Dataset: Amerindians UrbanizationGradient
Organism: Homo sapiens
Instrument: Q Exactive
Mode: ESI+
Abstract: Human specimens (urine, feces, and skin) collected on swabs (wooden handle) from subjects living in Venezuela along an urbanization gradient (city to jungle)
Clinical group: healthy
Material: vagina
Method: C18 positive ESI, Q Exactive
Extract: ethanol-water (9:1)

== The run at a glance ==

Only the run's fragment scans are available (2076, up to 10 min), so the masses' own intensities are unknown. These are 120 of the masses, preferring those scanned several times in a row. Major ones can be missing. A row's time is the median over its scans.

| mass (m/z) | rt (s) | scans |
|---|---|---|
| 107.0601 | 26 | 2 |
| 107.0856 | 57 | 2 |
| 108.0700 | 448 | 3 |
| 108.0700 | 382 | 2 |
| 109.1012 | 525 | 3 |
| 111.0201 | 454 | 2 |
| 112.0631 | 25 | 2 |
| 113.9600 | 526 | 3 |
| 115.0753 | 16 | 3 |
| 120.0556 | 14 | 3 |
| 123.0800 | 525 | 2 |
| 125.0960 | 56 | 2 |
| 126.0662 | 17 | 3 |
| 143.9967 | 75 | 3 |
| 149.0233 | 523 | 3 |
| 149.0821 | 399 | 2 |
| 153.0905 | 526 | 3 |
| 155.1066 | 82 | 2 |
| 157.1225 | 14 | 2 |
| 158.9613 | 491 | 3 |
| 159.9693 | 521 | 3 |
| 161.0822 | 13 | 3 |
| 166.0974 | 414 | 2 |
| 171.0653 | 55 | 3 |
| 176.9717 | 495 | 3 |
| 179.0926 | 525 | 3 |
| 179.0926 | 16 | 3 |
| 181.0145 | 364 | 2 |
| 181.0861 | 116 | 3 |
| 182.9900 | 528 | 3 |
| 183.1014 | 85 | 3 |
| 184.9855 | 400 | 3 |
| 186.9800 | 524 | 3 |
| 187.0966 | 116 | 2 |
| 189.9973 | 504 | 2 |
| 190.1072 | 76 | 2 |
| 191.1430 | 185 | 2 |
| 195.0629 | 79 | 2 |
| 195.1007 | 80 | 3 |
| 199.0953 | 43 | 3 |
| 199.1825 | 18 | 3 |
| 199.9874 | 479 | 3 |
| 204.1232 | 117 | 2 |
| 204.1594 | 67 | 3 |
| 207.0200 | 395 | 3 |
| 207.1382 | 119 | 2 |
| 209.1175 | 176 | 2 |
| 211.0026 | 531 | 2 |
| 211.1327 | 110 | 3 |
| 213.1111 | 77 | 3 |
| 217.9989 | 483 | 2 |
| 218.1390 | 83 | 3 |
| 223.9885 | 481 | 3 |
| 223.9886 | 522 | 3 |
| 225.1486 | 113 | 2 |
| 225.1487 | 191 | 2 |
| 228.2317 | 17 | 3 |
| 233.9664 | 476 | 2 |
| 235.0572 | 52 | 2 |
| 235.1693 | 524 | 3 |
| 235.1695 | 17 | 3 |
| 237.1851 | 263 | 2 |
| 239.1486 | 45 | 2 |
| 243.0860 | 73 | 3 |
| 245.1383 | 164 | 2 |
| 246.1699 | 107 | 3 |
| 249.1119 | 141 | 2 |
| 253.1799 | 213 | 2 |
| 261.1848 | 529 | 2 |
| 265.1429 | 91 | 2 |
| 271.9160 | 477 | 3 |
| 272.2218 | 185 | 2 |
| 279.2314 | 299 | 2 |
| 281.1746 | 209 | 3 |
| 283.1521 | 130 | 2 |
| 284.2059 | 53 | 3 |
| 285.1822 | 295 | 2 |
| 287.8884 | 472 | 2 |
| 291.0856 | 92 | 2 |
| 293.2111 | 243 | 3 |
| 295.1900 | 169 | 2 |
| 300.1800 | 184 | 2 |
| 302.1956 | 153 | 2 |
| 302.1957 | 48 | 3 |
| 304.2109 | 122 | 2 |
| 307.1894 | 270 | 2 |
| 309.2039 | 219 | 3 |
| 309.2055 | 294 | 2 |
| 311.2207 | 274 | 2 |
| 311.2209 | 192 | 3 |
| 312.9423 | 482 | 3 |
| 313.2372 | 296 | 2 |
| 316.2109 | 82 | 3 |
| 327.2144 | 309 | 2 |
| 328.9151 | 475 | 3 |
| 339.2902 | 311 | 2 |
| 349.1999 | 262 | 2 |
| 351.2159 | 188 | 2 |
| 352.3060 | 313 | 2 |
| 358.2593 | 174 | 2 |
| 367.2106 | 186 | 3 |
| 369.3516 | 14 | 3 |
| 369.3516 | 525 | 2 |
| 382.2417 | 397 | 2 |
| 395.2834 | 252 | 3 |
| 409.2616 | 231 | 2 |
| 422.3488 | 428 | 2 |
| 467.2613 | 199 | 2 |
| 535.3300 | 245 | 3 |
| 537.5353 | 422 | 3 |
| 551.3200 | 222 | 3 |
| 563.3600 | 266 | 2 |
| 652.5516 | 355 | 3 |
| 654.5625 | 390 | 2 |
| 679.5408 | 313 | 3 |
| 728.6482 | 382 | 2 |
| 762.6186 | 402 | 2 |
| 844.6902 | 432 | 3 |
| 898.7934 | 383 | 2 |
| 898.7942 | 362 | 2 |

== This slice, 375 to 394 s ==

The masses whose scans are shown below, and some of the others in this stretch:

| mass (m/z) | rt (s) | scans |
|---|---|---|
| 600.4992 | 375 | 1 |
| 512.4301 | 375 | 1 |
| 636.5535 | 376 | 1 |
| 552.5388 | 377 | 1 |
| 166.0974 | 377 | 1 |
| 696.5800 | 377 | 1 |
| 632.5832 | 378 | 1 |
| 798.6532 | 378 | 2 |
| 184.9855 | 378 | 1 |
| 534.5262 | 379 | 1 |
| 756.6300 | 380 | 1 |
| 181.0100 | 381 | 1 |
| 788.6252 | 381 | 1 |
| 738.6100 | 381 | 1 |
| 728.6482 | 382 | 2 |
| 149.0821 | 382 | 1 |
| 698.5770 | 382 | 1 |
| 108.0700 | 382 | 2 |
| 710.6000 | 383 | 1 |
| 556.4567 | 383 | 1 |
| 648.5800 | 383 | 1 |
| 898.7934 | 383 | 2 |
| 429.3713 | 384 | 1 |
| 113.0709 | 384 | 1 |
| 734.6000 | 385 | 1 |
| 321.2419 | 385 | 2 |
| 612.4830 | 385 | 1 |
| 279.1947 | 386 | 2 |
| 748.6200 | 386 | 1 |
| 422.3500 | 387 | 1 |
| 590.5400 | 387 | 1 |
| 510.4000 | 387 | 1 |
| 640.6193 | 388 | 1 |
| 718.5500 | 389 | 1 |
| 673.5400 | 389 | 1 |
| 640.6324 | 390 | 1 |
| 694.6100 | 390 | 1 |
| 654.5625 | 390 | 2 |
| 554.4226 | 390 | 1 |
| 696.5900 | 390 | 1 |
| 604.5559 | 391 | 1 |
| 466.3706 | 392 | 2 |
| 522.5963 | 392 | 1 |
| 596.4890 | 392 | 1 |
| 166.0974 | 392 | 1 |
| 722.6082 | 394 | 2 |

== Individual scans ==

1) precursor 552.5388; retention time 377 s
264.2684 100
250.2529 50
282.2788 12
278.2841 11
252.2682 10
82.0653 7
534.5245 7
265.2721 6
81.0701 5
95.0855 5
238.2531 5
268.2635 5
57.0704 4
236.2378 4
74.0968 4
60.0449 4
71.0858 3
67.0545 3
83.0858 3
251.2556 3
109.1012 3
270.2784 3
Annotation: Assigned ions: 282.2788 C18H36NO+, 278.2841 C19H36N+, 264.2684 C18H34N+, 252.2682 C17H34N+, 250.2529 C17H32N+, 82.0653 C5H8N+. C35H70NO3+; most likely C35H69NO3 as [M+H]+. No structure assigned.

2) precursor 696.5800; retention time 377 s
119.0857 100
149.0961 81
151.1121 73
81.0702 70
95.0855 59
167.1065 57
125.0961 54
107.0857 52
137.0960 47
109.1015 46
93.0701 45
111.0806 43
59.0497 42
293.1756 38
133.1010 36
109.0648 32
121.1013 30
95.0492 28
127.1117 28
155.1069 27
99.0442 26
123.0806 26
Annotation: Fragments with one fitting formula: 119.0857 C9H11+, 109.1015 C8H13+, 107.0857 C8H11+, 95.0855 C7H11+, 81.0702 C6H9+. Candidate ion formulas, none certain: C41H78NO7+, score 0.15.

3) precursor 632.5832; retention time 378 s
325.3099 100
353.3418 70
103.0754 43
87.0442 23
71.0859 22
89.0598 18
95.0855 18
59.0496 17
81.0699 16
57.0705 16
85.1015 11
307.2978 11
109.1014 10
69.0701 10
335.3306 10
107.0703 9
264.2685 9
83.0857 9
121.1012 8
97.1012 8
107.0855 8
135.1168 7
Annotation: Fragments with one fitting formula: 95.0855 C7H11+, 89.0598 C4H9O2+, 87.0442 C4H7O2+, 71.0859 C5H11+, 59.0496 C3H7O+. Possible markers: 89.0598 (polyethylene glycol unit). Candidate ion formulas, none certain: C37H78NO6+, score 0.38.

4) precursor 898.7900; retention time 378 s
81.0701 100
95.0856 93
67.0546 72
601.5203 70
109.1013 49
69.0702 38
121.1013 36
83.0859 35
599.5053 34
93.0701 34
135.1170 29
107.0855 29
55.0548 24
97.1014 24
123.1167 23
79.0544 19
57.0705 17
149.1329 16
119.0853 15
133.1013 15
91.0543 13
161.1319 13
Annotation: Assigned ions: 601.5203 C39H69O4+, 95.0856 C7H11+, 81.0701 C6H9+, 67.0546 C5H7+. Level 3: TG 54:5 | C57H100O6 | [M+NH4]+.

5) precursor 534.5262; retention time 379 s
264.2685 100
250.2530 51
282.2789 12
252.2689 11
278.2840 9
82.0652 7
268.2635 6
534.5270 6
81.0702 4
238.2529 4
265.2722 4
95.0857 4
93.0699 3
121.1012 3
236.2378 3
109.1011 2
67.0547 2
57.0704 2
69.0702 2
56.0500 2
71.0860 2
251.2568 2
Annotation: Comes out with scan 1, and together they fit one molecule, C35H69NO3, as [M+H]+ there and [M+H-H2O]+ here. Peaks explained: 282.2789 C18H36NO+, 278.2840 C19H36N+, 264.2685 C18H34N+, 252.2689 C17H34N+, 250.2530 C17H32N+, 82.0652 C5H8N+. Level 3: Cer 35:1;O2 | C35H69NO3 | [M+H-H2O]+. Only the total of carbons and double bonds is known.

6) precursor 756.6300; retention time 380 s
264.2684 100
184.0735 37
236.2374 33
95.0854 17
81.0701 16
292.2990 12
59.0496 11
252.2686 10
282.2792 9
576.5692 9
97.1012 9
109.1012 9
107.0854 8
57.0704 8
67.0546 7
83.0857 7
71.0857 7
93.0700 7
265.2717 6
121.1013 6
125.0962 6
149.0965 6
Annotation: Candidate ion formulas, none certain: C44H87NO6P+, score 0.54. The first would be C44H86NO6P as [M+H]+. Under C44H87NO6P+: assigned product ions: 264.2684 C18H34N+, 236.2374 C16H30N+, 184.0735 C5H15NO4P+, 95.0854 C7H11+.

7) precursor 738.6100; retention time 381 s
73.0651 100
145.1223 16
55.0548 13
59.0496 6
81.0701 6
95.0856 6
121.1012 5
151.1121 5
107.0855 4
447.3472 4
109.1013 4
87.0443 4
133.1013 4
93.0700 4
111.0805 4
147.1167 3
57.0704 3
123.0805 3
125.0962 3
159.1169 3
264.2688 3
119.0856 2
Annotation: Best ion formula, uncertain: C40H84NO10+. Another ion of the same compound would help confirm this.

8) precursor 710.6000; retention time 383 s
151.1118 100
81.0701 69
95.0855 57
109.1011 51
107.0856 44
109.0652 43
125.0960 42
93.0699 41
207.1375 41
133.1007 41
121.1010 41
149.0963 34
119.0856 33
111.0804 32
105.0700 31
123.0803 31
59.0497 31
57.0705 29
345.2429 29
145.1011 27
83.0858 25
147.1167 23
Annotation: Fragments with one fitting formula: 109.1011 C8H13+, 107.0856 C8H11+, 95.0855 C7H11+, 93.0699 C7H9+, 81.0701 C6H9+.

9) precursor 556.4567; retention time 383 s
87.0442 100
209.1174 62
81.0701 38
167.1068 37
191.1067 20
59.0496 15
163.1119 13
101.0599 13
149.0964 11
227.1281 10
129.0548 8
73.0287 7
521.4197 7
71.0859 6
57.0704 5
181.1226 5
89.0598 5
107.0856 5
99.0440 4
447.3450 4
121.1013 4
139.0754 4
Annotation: Assigned product ions: 209.1174 C12H17O3+, 87.0442 C4H7O2+, 81.0701 C6H9+. C32H62NO6+; most likely C32H58O6 as [M+NH4]+. No structure assigned.

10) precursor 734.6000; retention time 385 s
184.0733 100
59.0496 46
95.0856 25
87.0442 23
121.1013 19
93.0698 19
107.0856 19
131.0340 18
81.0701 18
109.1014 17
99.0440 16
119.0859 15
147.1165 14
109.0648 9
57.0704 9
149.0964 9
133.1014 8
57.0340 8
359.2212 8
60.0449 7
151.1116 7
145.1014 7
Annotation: Fragments with one fitting formula: 107.0856 C8H11+, 95.0856 C7H11+, 93.0698 C7H9+, 87.0442 C4H7O2+, 59.0496 C3H7O+.

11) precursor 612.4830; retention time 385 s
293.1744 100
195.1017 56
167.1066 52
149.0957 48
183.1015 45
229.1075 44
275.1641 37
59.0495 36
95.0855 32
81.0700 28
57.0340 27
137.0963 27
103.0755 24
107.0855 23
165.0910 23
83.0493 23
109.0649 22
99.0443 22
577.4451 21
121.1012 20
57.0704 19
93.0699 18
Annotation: Precursor loses H2O + NH3 to 577.4451. Assigned ions: 293.1744 C17H25O4+, 195.1017 C11H15O3+, 167.1066 C10H15O2+. Best ion formula, uncertain: C35H66NO7+.

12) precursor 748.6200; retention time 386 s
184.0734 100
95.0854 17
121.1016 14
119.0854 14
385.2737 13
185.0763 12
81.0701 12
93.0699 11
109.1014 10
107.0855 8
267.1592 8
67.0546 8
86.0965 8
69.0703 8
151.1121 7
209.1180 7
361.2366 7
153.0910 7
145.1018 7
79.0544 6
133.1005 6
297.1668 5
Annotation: Peaks explained: 184.0734 C5H15NO4P+, 119.0854 C9H11+, 95.0854 C7H11+, 81.0701 C6H9+. Lipid: PC O-34:0 (C42H86NO7P, [M+H]+).

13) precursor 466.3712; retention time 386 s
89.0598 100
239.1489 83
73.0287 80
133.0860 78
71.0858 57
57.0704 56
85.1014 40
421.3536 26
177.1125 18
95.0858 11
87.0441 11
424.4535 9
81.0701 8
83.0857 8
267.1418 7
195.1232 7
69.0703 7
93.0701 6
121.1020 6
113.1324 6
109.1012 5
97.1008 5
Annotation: C24H52NO7+; most likely C24H48O7 as [M+NH4]+. No structure assigned. A better scan would help confirm this.
Candidates for C24H48O7 [M+NH4]+, with the chance of each:
  CCCCCCCCCCCCCC(=O)OCCOCCOCCOCCOCCO: 0.05
  CCCCCCCCCCCCCOCCOCCOCCOCCOCCOC=O (in silico): 0.05
  CCCCCCCCCCCCOCCOCCOCCOCCOCCOC(C)=O: 0.03
  none of these: 0.87

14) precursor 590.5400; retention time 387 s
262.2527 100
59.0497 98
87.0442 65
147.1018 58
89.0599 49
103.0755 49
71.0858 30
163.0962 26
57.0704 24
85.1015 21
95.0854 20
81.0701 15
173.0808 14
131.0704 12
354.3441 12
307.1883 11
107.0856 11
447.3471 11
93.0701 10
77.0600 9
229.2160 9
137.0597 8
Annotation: Fragments with one fitting formula: 89.0599 C4H9O2+, 87.0442 C4H7O2+, 71.0858 C5H11+, 59.0497 C3H7O+, 57.0704 C4H9+. Possible markers: 89.0599 (polyethylene glycol unit).

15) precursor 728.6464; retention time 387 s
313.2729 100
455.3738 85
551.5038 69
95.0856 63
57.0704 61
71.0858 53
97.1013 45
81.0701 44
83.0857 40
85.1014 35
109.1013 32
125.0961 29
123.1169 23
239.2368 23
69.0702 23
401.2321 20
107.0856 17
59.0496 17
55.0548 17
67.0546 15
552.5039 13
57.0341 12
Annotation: Fragments with one fitting formula: 97.1013 C7H13+, 95.0856 C7H11+, 81.0701 C6H9+, 71.0858 C5H11+, 57.0704 C4H9+.

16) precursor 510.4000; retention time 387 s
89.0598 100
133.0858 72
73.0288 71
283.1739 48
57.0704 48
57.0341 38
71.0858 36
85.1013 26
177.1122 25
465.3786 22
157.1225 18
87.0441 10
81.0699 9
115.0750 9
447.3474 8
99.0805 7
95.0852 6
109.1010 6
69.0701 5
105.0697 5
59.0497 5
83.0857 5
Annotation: Precursor loses CH3NO to 465.3786. C26H56NO8+; most likely C26H52O8 as [M+NH4]+. No structure assigned. A better scan would help confirm this.
Candidates for C26H52O8 [M+NH4]+, with the chance of each:
  CCCCCCCCCCCCCC(=O)OCCOCCOCCOCCOCCOCCO: 0.28
  none of these: 0.72

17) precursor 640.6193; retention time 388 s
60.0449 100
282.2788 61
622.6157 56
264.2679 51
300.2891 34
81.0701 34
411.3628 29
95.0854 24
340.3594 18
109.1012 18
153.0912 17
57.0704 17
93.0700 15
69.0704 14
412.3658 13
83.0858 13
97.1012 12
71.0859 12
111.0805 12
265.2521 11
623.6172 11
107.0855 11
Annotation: Best ion formula, uncertain: C40H82NO4+. Another ion of the same compound would help confirm this.

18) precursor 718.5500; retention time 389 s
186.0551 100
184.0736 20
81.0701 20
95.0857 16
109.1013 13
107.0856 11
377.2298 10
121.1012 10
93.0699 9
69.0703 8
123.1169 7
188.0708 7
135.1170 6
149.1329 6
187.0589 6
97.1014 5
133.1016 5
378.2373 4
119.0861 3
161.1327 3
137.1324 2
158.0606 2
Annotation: Fragments with one fitting formula: 109.1013 C8H13+, 107.0856 C8H11+, 95.0857 C7H11+, 93.0699 C7H9+, 81.0701 C6H9+.

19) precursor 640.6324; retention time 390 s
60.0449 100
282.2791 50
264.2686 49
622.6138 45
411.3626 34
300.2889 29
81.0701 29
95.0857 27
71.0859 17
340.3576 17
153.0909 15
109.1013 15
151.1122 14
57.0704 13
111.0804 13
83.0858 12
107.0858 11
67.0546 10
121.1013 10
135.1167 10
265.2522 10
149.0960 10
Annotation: Fragments with one fitting formula: 109.1013 C8H13+, 95.0857 C7H11+, 81.0701 C6H9+, 71.0859 C5H11+, 60.0449 C2H6NO+.

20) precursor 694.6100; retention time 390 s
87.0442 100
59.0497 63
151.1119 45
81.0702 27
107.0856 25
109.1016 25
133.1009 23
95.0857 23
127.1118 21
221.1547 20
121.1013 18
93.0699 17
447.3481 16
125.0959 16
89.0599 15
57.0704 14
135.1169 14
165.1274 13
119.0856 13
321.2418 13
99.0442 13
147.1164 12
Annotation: Fragments with one fitting formula: 109.1016 C8H13+, 107.0856 C8H11+, 87.0442 C4H7O2+, 81.0702 C6H9+, 59.0497 C3H7O+. Candidate ion formulas, none certain: C46H80NO3+, score 0.33.

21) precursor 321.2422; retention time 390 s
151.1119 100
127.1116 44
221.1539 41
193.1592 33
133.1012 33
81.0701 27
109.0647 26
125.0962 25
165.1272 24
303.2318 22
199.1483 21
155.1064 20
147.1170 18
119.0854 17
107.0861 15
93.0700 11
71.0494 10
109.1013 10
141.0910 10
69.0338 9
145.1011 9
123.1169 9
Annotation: Fragments: 221.1539 C14H21O2+, 193.1592 C13H21O+, 151.1119 C10H15O+, 127.1116 C8H15O+. The ion is C20H33O3+.

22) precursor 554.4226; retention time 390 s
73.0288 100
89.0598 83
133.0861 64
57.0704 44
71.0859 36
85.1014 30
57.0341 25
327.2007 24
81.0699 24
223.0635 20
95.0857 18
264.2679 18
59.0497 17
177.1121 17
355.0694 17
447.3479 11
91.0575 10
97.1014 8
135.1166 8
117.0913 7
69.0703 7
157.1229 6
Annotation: Best ion formula, uncertain: C28H60NO9+. A better scan would help confirm this.
Candidates for C28H56O9 [M+NH4]+, with the chance of each:
  CCCCCCCCCCCCCC(=O)OCCOCCOCCOCCOCCOCCOCCO: 0.14
  none of these: 0.86

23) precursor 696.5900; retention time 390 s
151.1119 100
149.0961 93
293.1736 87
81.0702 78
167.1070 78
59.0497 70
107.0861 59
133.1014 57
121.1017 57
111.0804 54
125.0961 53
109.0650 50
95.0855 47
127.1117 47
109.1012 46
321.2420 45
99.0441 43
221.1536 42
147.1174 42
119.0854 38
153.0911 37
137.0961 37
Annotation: Fragments with one fitting formula: 109.1012 C8H13+, 107.0861 C8H11+, 95.0855 C7H11+, 81.0702 C6H9+, 59.0497 C3H7O+. Candidate ion formulas, none certain: C45H78NO4+, score 0.34.

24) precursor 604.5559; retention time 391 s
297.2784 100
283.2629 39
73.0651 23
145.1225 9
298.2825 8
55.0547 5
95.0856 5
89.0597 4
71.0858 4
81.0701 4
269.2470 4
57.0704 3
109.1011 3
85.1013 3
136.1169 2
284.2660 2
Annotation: Fragments with one fitting formula: 95.0856 C7H11+, 55.0547 C4H7+.

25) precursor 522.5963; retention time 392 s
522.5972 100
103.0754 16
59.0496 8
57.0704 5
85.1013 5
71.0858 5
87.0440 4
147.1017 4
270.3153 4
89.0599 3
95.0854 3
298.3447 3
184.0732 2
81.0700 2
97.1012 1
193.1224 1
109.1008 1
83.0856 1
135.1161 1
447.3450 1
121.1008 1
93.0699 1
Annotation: Assigned ions: 270.3153 C18H40N+, 97.1012 C7H13+, 85.1013 C6H13+, 83.0856 C6H11+, 71.0858 C5H11+, 57.0704 C4H9+. C36H76N+; most likely C36H75N as [M+H]+. No structure assigned.

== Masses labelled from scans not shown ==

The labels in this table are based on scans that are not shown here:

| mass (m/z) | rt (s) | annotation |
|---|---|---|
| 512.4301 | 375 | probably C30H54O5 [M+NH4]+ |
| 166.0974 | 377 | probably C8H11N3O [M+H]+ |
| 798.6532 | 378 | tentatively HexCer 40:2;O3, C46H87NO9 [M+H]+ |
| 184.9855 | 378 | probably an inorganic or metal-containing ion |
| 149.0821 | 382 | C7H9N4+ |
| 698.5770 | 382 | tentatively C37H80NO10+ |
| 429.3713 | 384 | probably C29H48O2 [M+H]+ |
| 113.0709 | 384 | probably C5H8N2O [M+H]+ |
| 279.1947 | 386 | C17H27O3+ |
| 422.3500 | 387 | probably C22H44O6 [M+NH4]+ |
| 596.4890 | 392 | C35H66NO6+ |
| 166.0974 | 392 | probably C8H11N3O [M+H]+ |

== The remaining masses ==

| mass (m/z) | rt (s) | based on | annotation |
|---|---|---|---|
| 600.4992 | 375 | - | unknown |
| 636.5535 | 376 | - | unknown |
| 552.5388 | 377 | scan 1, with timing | probably [M+H]+ of the molecule that gives 534.5262 (Cer 35:1;O2) |
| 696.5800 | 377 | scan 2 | unknown |
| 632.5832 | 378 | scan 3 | unknown |
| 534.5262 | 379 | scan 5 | Cer 35:1;O2, C35H69NO3 [M+H-H2O]+ |
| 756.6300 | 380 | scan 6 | unknown |
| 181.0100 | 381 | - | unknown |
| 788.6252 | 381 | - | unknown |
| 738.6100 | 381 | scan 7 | tentatively C40H84NO10+ |
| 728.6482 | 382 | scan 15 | unknown |
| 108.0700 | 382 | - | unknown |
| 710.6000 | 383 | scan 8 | unknown |
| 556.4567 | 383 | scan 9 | probably C32H58O6 [M+NH4]+ |
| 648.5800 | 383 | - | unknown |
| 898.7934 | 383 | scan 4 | TG 54:5, C57H100O6 [M+NH4]+ |
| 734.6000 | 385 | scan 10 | unknown |
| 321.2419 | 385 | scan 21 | C20H33O3+ |
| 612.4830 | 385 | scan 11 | tentatively C35H66NO7+ |
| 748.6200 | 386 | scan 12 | PC O-34:0, C42H86NO7P [M+H]+ |
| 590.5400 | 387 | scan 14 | unknown |
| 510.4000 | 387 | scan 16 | probably C26H52O8 [M+NH4]+ |
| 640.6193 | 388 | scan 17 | tentatively C40H82NO4+ |
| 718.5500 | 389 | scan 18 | unknown |
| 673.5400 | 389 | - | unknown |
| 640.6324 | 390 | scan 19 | unknown |
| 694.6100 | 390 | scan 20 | unknown |
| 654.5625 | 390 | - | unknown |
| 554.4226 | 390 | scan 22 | tentatively C28H60NO9+ |
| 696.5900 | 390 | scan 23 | unknown |
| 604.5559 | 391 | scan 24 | unknown |
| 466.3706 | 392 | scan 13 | probably C24H48O7 [M+NH4]+ |
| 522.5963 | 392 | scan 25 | probably C36H75N [M+H]+ |
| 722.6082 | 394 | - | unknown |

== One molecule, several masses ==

- At 379 s, 2 masses probably come from one molecule, Cer 35:1;O2 (C35H69NO3): 534.5262 [M+H-H2O]+ and 552.5388 [M+H]+.